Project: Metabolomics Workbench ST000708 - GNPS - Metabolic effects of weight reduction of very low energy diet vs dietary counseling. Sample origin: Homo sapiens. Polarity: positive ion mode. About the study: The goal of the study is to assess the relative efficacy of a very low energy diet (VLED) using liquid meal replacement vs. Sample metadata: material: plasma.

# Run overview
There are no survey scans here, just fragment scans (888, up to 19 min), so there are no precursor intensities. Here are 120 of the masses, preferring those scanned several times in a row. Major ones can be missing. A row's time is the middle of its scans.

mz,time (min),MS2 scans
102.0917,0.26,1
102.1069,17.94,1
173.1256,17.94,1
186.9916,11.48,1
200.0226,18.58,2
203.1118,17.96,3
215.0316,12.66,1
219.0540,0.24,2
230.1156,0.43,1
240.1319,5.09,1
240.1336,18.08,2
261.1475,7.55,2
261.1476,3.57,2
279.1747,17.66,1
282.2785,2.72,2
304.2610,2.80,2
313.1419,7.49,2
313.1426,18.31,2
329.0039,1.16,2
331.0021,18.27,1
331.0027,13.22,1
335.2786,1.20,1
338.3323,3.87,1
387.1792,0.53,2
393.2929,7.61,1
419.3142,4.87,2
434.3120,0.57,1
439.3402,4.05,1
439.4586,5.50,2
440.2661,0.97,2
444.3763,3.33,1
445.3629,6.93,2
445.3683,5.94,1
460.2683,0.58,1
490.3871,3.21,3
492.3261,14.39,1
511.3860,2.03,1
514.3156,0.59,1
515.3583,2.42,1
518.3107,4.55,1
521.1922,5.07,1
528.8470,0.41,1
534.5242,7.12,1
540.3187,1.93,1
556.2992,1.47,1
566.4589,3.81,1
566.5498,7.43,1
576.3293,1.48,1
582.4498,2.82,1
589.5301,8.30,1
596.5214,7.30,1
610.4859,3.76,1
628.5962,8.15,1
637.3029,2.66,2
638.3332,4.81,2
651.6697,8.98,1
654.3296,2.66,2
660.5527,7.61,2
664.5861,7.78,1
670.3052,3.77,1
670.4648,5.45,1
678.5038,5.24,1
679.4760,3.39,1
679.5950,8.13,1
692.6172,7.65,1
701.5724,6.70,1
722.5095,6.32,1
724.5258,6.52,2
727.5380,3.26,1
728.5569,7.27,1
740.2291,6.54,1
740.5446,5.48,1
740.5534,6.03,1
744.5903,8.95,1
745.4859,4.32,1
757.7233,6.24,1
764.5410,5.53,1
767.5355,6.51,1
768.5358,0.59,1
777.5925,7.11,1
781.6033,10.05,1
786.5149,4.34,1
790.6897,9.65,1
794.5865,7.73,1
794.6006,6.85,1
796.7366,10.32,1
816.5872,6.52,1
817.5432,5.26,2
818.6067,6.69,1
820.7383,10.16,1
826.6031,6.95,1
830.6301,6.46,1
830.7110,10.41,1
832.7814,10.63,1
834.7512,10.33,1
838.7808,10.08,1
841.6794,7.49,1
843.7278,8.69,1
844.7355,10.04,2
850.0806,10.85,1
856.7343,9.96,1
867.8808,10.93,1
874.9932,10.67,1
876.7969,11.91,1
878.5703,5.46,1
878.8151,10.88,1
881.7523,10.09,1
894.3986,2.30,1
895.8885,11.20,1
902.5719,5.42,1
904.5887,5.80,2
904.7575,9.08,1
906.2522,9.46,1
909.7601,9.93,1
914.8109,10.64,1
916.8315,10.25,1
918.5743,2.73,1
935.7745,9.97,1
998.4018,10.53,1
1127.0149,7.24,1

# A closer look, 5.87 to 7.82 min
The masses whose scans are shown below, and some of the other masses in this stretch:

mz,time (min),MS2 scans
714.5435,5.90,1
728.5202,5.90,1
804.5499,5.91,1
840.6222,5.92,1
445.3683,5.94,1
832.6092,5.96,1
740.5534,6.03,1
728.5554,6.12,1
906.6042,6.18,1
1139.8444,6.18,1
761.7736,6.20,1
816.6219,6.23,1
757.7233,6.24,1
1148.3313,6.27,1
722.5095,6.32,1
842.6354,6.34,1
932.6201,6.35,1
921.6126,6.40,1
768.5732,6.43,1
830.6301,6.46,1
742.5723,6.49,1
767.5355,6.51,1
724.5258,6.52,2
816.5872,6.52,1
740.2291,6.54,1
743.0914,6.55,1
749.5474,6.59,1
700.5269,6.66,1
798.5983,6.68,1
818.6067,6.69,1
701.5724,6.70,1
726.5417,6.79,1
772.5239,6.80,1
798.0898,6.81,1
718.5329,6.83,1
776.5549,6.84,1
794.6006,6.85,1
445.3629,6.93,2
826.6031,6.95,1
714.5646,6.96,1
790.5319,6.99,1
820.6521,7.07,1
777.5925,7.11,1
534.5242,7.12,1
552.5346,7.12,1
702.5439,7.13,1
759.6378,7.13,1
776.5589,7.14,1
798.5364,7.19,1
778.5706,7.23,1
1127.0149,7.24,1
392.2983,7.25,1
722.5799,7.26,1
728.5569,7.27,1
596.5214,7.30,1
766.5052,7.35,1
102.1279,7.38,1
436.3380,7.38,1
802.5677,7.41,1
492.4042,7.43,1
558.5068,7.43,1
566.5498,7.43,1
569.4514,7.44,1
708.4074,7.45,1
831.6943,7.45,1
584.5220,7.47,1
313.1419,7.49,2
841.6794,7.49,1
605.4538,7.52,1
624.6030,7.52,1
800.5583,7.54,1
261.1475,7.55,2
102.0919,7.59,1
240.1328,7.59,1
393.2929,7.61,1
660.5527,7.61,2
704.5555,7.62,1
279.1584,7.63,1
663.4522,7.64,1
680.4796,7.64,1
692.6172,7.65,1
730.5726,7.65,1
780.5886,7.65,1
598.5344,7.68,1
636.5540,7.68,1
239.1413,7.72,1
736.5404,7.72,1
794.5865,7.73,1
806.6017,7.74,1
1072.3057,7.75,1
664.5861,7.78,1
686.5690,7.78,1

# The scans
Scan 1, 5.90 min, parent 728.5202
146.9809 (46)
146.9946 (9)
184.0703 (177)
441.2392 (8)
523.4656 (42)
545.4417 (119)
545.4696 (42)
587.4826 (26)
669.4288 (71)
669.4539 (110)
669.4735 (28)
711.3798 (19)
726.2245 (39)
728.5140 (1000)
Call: Ion formula probably C38H76NNaO8P+.

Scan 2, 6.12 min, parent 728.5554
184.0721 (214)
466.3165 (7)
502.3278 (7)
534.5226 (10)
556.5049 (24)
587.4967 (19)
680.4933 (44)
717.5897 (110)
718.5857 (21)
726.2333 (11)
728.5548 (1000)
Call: Ion formula probably C41H79NO7P+. Estimated probability 0.70.
Peaks: m/z 728.5548 C41H79NO7P+ precursor | m/z 534.5226 C35H68NO2+ | m/z 184.0721 C5H15NO4P+

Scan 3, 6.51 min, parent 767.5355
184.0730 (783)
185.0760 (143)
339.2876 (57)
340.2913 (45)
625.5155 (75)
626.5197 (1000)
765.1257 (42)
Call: Ion formula probably C43H77NO8P+. The selected precursor is its M+1 isotope peak. Estimated probability 0.84.

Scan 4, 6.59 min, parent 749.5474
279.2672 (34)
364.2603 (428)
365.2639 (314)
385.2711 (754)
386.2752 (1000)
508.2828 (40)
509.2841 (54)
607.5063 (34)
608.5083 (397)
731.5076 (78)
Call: Ion formula probably C44H78O7P+. This ion alone may not settle the call. Estimated probability 0.57.
Peaks: m/z 364.2603 C22H36O4+•

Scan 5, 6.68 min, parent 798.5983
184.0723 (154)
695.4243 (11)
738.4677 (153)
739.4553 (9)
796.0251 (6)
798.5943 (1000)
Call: Composition C45H85NO8P+; not identified further. Estimated probability 0.96. Class: Glycerophospholipids.
Peaks: m/z 798.5943 C45H85NO8P+ precursor | m/z 184.0723 C5H15NO4P+

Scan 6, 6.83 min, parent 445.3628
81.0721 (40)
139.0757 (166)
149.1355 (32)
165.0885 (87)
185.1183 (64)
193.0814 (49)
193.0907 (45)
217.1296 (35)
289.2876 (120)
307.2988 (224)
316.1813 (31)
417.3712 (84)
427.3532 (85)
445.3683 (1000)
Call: Formula candidates: C24H49N2O5+ 0.76. If right, neutral C24H48N2O5, [M+H]+. If C24H49N2O5+: peaks explained: 427.3532 C24H47N2O4+, 307.2988 C21H39O+, 289.2876 C21H37+, 193.0814 C6H13N2O5+, 139.0757 C8H11O2+. Mass differences fit H2O to 427.3532.

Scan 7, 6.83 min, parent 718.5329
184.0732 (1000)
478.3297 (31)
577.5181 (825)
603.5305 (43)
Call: Composition C39H77NO8P+; not identified further. Estimated probability 0.99. Class: Glycerophospholipids.
Peaks: m/z 577.5181 C37H69O4+ | m/z 184.0732 C5H15NO4P+

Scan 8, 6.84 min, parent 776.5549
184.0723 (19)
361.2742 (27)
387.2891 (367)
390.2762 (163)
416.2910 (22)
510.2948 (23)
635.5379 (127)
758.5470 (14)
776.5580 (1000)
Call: Composition C45H79NO7P+; not identified further. Estimated probability 0.99. Class: Glycerophospholipids.
Peaks: m/z 776.5580 C45H79NO7P+ precursor | m/z 635.5379 C43H71O3+ | m/z 510.2948 C27H45NO6P+ | m/z 416.2910 C22H43NO4P+ | m/z 387.2891 C25H39O3+ | m/z 361.2742 C23H37O3+ | m/z 184.0723 C5H15NO4P+

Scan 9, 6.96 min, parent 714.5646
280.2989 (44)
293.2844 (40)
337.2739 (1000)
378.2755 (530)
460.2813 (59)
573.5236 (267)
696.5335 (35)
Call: Formula candidates: C44H76NO6+ 0.71. If C44H76NO6+: fragments: 573.5236 C38H69O3+, 337.2739 C21H37O3+, 280.2989 C19H38N+.

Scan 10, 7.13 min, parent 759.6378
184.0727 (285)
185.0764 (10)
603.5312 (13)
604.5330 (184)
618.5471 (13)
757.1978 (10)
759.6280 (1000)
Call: SM 38:1;O2, C43H87N2O6P, [M+H]+; sphingomyelin by its class-specific fragments.
Peaks: m/z 759.6280 C43H88N2O6P+ precursor | m/z 184.0727 C5H15NO4P+

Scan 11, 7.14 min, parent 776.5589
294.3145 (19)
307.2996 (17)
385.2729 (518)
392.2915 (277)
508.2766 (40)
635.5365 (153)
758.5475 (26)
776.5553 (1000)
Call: Tentatively the lipid PE O-40:7 (C45H78NO7P, [M+H]+). Estimated probability 0.51.
Peaks: m/z 776.5553 C45H79NO7P+ precursor | m/z 758.5475 C45H77NO6P+ loss of H2O | m/z 392.2915 C20H43NO4P+ | m/z 385.2729 C25H37O3+

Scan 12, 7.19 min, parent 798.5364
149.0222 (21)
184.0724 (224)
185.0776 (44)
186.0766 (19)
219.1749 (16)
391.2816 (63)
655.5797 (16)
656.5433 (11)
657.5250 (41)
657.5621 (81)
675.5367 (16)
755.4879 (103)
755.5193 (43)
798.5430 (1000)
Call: Composition C45H78NNaO7P+; not identified further. Estimated probability 0.91. Class: Glycerophospholipids. This ion alone may not settle the call.
Peaks: m/z 798.5430 C45H78NNaO7P+ precursor | m/z 755.4879 C42H71NNaO7P+• | m/z 657.5250 C41H72NO3P+• | m/z 219.1749 C15H23O+ | m/z 149.0222 C8H5O3+

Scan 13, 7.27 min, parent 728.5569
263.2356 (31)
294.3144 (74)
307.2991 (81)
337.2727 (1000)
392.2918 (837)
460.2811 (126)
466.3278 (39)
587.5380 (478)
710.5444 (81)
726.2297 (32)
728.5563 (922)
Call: Composition C41H79NO7P+; not identified further. Estimated probability 0.99. Class: Glycerophospholipids.
Peaks: m/z 728.5563 C41H79NO7P+ precursor | m/z 710.5444 C41H77NO6P+ loss of H2O | m/z 587.5380 C39H71O3+ | m/z 460.2811 C23H43NO6P+ | m/z 337.2727 C21H37O3+ | m/z 307.2991 C21H39O+ | m/z 294.3144 C20H40N+

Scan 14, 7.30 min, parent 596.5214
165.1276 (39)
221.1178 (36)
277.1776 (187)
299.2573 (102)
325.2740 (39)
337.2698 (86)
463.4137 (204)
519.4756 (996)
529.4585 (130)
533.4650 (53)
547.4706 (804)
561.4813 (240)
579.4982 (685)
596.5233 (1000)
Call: Ion C36H70NO5+, likely [M+NH4]+ of C36H66O5; structure open. Estimated probability 0.98.
Peaks: m/z 596.5233 C36H70NO5+ precursor | m/z 579.4982 C36H67O5+ loss of NH3 | m/z 547.4706 C35H63O4+ | m/z 529.4585 C35H61O3+ | m/z 519.4756 C34H63O3+ loss of C2H7NO2 | m/z 463.4137 C30H55O3+ | m/z 299.2573 C18H35O3+

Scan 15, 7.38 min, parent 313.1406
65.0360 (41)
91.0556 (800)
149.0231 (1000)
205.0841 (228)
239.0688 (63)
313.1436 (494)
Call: Composition C19H21O4+; not identified further. A better scan would help confirm this.

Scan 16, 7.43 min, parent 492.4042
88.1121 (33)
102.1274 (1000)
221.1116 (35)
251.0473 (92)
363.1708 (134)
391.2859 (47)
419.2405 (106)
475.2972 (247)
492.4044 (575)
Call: Formula candidates: C30H54NO4+ 0.42. Small ions: 102.1274 C6H16N+.

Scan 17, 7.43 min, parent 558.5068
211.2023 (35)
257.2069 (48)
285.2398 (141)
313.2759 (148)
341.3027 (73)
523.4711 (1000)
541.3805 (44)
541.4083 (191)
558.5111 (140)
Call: Formula candidates: C33H68NO5+ 0.32. Mass differences fit H2O + NH3 to 523.4711.

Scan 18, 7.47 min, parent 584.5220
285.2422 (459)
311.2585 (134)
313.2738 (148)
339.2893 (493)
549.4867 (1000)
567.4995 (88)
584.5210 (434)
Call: [M+NH4]+ of DG 14:0_18:1, C35H66O5 (rule-based lipid annotation). Chain lengths come from the fragments; sn-positions and double-bond positions are open.
Peaks: m/z 584.5210 C35H70NO5+ precursor | m/z 567.4995 C35H67O5+ loss of NH3 | m/z 549.4867 C35H65O4+ loss of H2O + NH3 | m/z 339.2893 C21H39O3+ | m/z 313.2738 C19H37O3+ | m/z 311.2585 C19H35O3+ | m/z 285.2422 C17H33O3+

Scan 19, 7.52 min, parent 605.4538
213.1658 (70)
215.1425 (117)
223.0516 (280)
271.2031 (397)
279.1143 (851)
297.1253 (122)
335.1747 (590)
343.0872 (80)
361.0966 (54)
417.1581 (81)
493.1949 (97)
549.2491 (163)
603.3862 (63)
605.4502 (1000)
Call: Ion formula probably C35H66KO5+.
Peaks: m/z 605.4502 C35H66KO5+ precursor | m/z 279.1143 C17H20KO+ | m/z 223.0516 C13H12KO+ | m/z 215.1425 C15H19O+

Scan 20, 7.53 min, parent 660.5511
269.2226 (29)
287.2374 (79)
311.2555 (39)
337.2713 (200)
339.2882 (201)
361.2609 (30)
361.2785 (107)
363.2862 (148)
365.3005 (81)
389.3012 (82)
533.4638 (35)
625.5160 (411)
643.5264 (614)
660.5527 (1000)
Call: Fragments are those of a diacylglycerol. Mass fits DG 38:5, C41H70O5, as [M+NH4]+.
Peaks: m/z 660.5527 C41H74NO5+ precursor | m/z 643.5264 C41H71O5+ loss of NH3 | m/z 625.5160 C41H69O4+ loss of H2O + NH3 | m/z 339.2882 C21H39O3+ | m/z 337.2713 C21H37O3+ | m/z 287.2374 C20H31O+

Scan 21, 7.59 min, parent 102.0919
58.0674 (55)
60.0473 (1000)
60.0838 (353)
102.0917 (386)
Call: Ion formula probably C5H12NO+.

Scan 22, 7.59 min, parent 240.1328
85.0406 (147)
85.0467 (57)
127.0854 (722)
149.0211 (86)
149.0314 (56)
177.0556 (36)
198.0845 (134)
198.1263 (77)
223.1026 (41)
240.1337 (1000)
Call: Formula candidates: C11H18N3O3+ 0.38.

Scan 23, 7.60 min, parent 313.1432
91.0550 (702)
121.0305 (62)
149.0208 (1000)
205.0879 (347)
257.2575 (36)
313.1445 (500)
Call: Composition C19H21O4+; not identified further. A better scan would help confirm this.

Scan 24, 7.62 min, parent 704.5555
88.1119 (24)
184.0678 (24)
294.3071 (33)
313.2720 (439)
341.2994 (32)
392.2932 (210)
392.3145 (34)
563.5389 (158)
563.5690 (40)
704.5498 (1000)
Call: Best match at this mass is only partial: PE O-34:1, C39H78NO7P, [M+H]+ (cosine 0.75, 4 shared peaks). Mass differences fit C2H8NO4P to 563.5389. Small ions: 88.1119 C5H14N+.

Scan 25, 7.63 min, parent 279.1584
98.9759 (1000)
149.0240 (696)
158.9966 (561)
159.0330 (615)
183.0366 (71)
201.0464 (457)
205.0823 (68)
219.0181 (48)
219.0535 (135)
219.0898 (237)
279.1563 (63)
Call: Reads as calcium adduct ion (CaC10H27N2O4+). Estimated probability 0.73.

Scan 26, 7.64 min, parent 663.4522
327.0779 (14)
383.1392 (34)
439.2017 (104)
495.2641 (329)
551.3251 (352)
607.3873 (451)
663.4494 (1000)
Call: Neutral formula C42H63O4P ([M+H]+); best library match Tris(2,4-di-tert-butylphenyl)phosphate, SMILES c1(OP(=O)(Oc2ccc(C(C)(C)C)cc2C(C)(C)C)Oc2ccc(C(C)(C)C)cc2C(C)(C)C)ccc(C(C)(C)C)cc1C(C)(C)C.
Peaks: m/z 663.4494 C42H64O4P+ precursor | m/z 607.3873 C38H56O4P+ loss of C4H8 | m/z 551.3251 C34H48O4P+ | m/z 495.2641 C30H40O4P+ | m/z 439.2017 C26H32O4P+ | m/z 383.1392 C22H24O4P+

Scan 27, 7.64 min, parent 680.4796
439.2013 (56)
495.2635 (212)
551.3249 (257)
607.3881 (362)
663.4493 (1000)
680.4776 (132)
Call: Elutes with scan 26, and the two masses fit one molecule, C42H63O4P, as [M+H]+ there and [M+NH4]+ here. Likely Tris(2,4-di-tert-butylphenyl)phosphate, CC(C)(C)c1ccc(OP(=O)(Oc2ccc(C(C)(C)C)cc2C(C)(C)C)Oc2ccc(C(C)(C)C)cc2C(C)(C)C)c(C(C)(C)C)c1 (C42H63O4P, [M+NH4]+). Estimated probability 0.73. Class: Organic phosphoric acids and derivatives.
Structure candidates for C42H63O4P [M+NH4]+, most likely first: Tris(2,4-di-tert-butylphenyl)phosphate, CC(C)(C)c1ccc(OP(=O)(Oc2ccc(C(C)(C)C)cc2C(C)(C)C)Oc2ccc(C(C)(C)C)cc2C(C)(C)C)c(C(C)(C)C)c1, p=0.73 | tris(3,5-ditert-butylphenyl) phosphate, CC(C)(C)c1cc(OP(=O)(Oc2cc(C(C)(C)C)cc(C(C)(C)C)c2)Oc2cc(C(C)(C)C)cc(C(C)(C)C)c2)cc(C(C)(C)C)c1, p=0.04 | not listed, p=0.23
Peaks: m/z 680.4776 C42H67NO4P+ precursor | m/z 663.4493 C42H64O4P+ loss of NH3 | m/z 607.3881 C38H56O4P+ loss of C4H11N | m/z 551.3249 C34H48O4P+ | m/z 495.2635 C30H40O4P+ | m/z 439.2013 C26H32O4P+

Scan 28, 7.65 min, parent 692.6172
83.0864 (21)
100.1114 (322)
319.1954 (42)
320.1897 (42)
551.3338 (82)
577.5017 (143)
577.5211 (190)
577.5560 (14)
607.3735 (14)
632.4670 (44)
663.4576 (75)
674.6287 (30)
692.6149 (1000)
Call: Ion formula probably C43H82NO5+. A better scan would help confirm this. Estimated probability 0.71.
Peaks: m/z 692.6149 C43H82NO5+ precursor | m/z 577.5560 C38H73O3+ | m/z 100.1114 C6H14N+

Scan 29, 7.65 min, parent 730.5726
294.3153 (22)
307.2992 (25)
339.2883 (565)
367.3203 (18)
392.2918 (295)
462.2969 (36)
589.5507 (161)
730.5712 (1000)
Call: Tentatively the lipid PE O-36:2 (C41H80NO7P, [M+H]+). Estimated probability 0.55.
Peaks: m/z 730.5712 C41H81NO7P+ precursor | m/z 462.2969 C23H45NO6P+ | m/z 339.2883 C21H39O3+ | m/z 307.2992 C21H39O+

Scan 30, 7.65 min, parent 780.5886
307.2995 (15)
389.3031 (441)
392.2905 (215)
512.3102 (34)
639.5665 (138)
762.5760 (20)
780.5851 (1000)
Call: Tentatively the lipid PE O-40:5 (C45H82NO7P, [M+H]+). Estimated probability 0.52.
Peaks: m/z 780.5851 C45H83NO7P+ precursor | m/z 762.5760 C45H81NO6P+ loss of H2O | m/z 639.5665 C43H75O3+ | m/z 512.3102 C27H47NO6P+ | m/z 392.2905 C20H43NO4P+ | m/z 389.3031 C25H41O3+

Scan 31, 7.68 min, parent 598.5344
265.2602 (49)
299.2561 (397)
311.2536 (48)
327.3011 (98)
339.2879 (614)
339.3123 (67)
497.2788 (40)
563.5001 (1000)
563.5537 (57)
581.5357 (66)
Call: Ion C36H72NO5+, likely [M+NH4]+ of C36H68O5; structure open. Estimated probability 0.95. Class: Glycerolipids.
Peaks: m/z 563.5001 C36H67O4+ loss of H2O + NH3 | m/z 339.2879 C21H39O3+ | m/z 299.2561 C18H35O3+

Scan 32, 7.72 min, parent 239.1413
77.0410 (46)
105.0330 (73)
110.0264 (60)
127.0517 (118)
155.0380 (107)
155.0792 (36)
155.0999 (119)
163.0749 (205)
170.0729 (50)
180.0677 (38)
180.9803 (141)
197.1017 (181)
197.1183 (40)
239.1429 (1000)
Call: Mass differences fit C3H9N to 180.0677.

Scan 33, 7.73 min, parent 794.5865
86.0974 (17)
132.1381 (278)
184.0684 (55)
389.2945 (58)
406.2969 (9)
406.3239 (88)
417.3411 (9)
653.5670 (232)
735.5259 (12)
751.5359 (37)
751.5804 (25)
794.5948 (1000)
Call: Mass differences fit C2H8NO4P to 653.5670. Small ions: 132.1381 C7H18NO+.

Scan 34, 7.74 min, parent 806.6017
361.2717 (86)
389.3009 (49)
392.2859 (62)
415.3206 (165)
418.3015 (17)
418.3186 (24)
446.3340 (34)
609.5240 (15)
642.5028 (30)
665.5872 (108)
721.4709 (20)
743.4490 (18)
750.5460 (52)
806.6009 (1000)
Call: Tentatively the lipid PE O-42:6 (C47H84NO7P, [M+H]+). A better scan would help confirm this. Estimated probability 0.70.
Peaks: m/z 806.6009 C47H85NO7P+ precursor | m/z 750.5460 C43H77NO7P+ loss of C4H8 | m/z 665.5872 C45H77O3+ | m/z 642.5028 C40H69NO3P+ | m/z 415.3206 C27H43O3+ | m/z 361.2717 C23H37O3+

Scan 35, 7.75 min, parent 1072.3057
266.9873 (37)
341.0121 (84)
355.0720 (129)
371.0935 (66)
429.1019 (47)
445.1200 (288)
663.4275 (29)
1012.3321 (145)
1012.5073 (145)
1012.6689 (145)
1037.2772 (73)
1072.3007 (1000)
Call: Likely siloxane background ion. A better scan would help confirm this. Estimated probability 0.93.

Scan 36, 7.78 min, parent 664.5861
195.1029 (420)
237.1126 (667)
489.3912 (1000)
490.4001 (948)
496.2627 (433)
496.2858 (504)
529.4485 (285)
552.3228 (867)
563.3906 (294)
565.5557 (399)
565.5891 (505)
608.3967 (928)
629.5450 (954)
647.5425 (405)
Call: Ion formula probably C41H78NO5+.

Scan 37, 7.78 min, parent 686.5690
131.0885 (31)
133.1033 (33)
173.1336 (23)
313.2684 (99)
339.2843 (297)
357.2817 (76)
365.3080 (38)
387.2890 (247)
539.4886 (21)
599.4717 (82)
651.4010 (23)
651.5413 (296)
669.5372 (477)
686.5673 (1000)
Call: Ion formula probably C43H76NO5+. A better scan would help confirm this.

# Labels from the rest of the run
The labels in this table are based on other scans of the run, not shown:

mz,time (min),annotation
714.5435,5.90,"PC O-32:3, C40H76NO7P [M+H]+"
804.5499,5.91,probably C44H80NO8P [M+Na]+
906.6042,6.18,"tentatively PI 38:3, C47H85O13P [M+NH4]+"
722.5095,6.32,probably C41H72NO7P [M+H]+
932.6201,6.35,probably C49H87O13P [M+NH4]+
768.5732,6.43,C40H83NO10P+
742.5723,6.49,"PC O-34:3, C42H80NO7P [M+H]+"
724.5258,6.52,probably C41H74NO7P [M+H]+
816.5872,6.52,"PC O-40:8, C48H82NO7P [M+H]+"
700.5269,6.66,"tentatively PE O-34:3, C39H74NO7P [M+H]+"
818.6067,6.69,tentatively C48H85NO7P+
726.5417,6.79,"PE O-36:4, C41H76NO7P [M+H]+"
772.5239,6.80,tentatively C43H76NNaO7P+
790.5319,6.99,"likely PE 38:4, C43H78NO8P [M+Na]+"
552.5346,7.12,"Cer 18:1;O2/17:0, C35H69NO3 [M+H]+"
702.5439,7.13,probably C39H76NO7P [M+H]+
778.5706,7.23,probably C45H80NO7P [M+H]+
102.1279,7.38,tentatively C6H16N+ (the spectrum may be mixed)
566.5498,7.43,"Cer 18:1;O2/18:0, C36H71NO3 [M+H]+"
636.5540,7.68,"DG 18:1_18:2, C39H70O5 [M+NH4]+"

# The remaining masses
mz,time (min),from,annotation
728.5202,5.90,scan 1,tentatively C38H76NNaO8P+
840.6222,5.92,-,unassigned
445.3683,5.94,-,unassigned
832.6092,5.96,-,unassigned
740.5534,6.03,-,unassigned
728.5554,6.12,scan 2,tentatively C41H79NO7P+
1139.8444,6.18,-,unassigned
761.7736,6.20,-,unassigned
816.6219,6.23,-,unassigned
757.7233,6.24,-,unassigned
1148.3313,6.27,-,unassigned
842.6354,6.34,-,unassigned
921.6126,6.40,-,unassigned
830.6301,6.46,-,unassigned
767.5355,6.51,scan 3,perhaps an isotope peak of C43H77NO8P+
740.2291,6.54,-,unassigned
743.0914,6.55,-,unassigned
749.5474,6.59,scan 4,tentatively C44H78O7P+
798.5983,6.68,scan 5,C45H85NO8P+
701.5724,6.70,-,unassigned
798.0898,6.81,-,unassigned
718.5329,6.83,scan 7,C39H77NO8P+
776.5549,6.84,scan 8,C45H79NO7P+
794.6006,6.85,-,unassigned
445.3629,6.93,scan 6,unassigned
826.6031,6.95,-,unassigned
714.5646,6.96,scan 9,unassigned
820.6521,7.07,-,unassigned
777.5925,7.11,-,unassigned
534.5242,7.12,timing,probably [M+H-H2O]+ of the molecule that gives 552.5346 (Cer 18:1;O2/17:0)
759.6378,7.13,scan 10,"SM 38:1;O2, C43H87N2O6P [M+H]+"
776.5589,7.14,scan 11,"tentatively PE O-40:7, C45H78NO7P [M+H]+"
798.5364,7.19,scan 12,probably C45H78NNaO7P+
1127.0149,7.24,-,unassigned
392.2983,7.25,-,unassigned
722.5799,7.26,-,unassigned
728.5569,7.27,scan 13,C41H79NO7P+
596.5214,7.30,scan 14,probably C36H66O5 [M+NH4]+
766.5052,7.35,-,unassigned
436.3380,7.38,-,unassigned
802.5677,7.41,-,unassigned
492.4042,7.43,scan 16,unassigned
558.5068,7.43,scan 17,unassigned
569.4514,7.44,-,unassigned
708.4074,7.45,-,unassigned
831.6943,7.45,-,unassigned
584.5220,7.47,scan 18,"DG 14:0_18:1, C35H66O5 [M+NH4]+"
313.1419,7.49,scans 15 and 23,probably C19H21O4+
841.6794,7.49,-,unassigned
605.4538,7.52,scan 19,tentatively C35H66KO5+
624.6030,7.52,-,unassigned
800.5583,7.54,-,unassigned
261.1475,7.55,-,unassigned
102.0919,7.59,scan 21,tentatively C5H12NO+
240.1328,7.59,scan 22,unassigned
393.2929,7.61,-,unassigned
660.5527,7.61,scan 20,"DG 38:5, C41H70O5 [M+NH4]+"
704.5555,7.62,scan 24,unassigned
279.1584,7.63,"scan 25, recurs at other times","probably a calcium adduct ion (perhaps background, or a peak's tail)"
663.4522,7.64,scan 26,"putatively Tris(2,4-di-tert-butylphenyl)phosphate, C42H63O4P [M+H]+, usually a lab contaminant"
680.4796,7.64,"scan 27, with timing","probably [M+NH4]+ of the molecule that gives 663.4522 (putatively Tris(2,4-di-tert-butylphenyl)phosphate), usually a lab contaminant"
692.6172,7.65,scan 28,tentatively C43H82NO5+
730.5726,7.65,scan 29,"tentatively PE O-36:2, C41H80NO7P [M+H]+"
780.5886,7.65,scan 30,"tentatively PE O-40:5, C45H82NO7P [M+H]+"
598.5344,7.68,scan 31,probably C36H68O5 [M+NH4]+
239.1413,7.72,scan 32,unassigned
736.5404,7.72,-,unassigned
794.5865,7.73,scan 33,unassigned
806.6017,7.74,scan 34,"tentatively PE O-42:6, C47H84NO7P [M+H]+"
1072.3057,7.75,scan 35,probably a siloxane background ion
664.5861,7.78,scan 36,tentatively C41H78NO5+
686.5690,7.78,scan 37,tentatively C43H76NO5+

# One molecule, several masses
- At 7.12 min, 2 masses probably come from one molecule, Cer 18:1;O2/17:0 (C35H69NO3): 552.5346 [M+H]+ and 534.5242 [M+H-H2O]+.
- At 7.64 min, 2 masses probably come from one molecule, putatively Tris(2,4-di-tert-butylphenyl)phosphate (C42H63O4P), usually a lab contaminant: 663.4522 [M+H]+ and 680.4796 [M+NH4]+.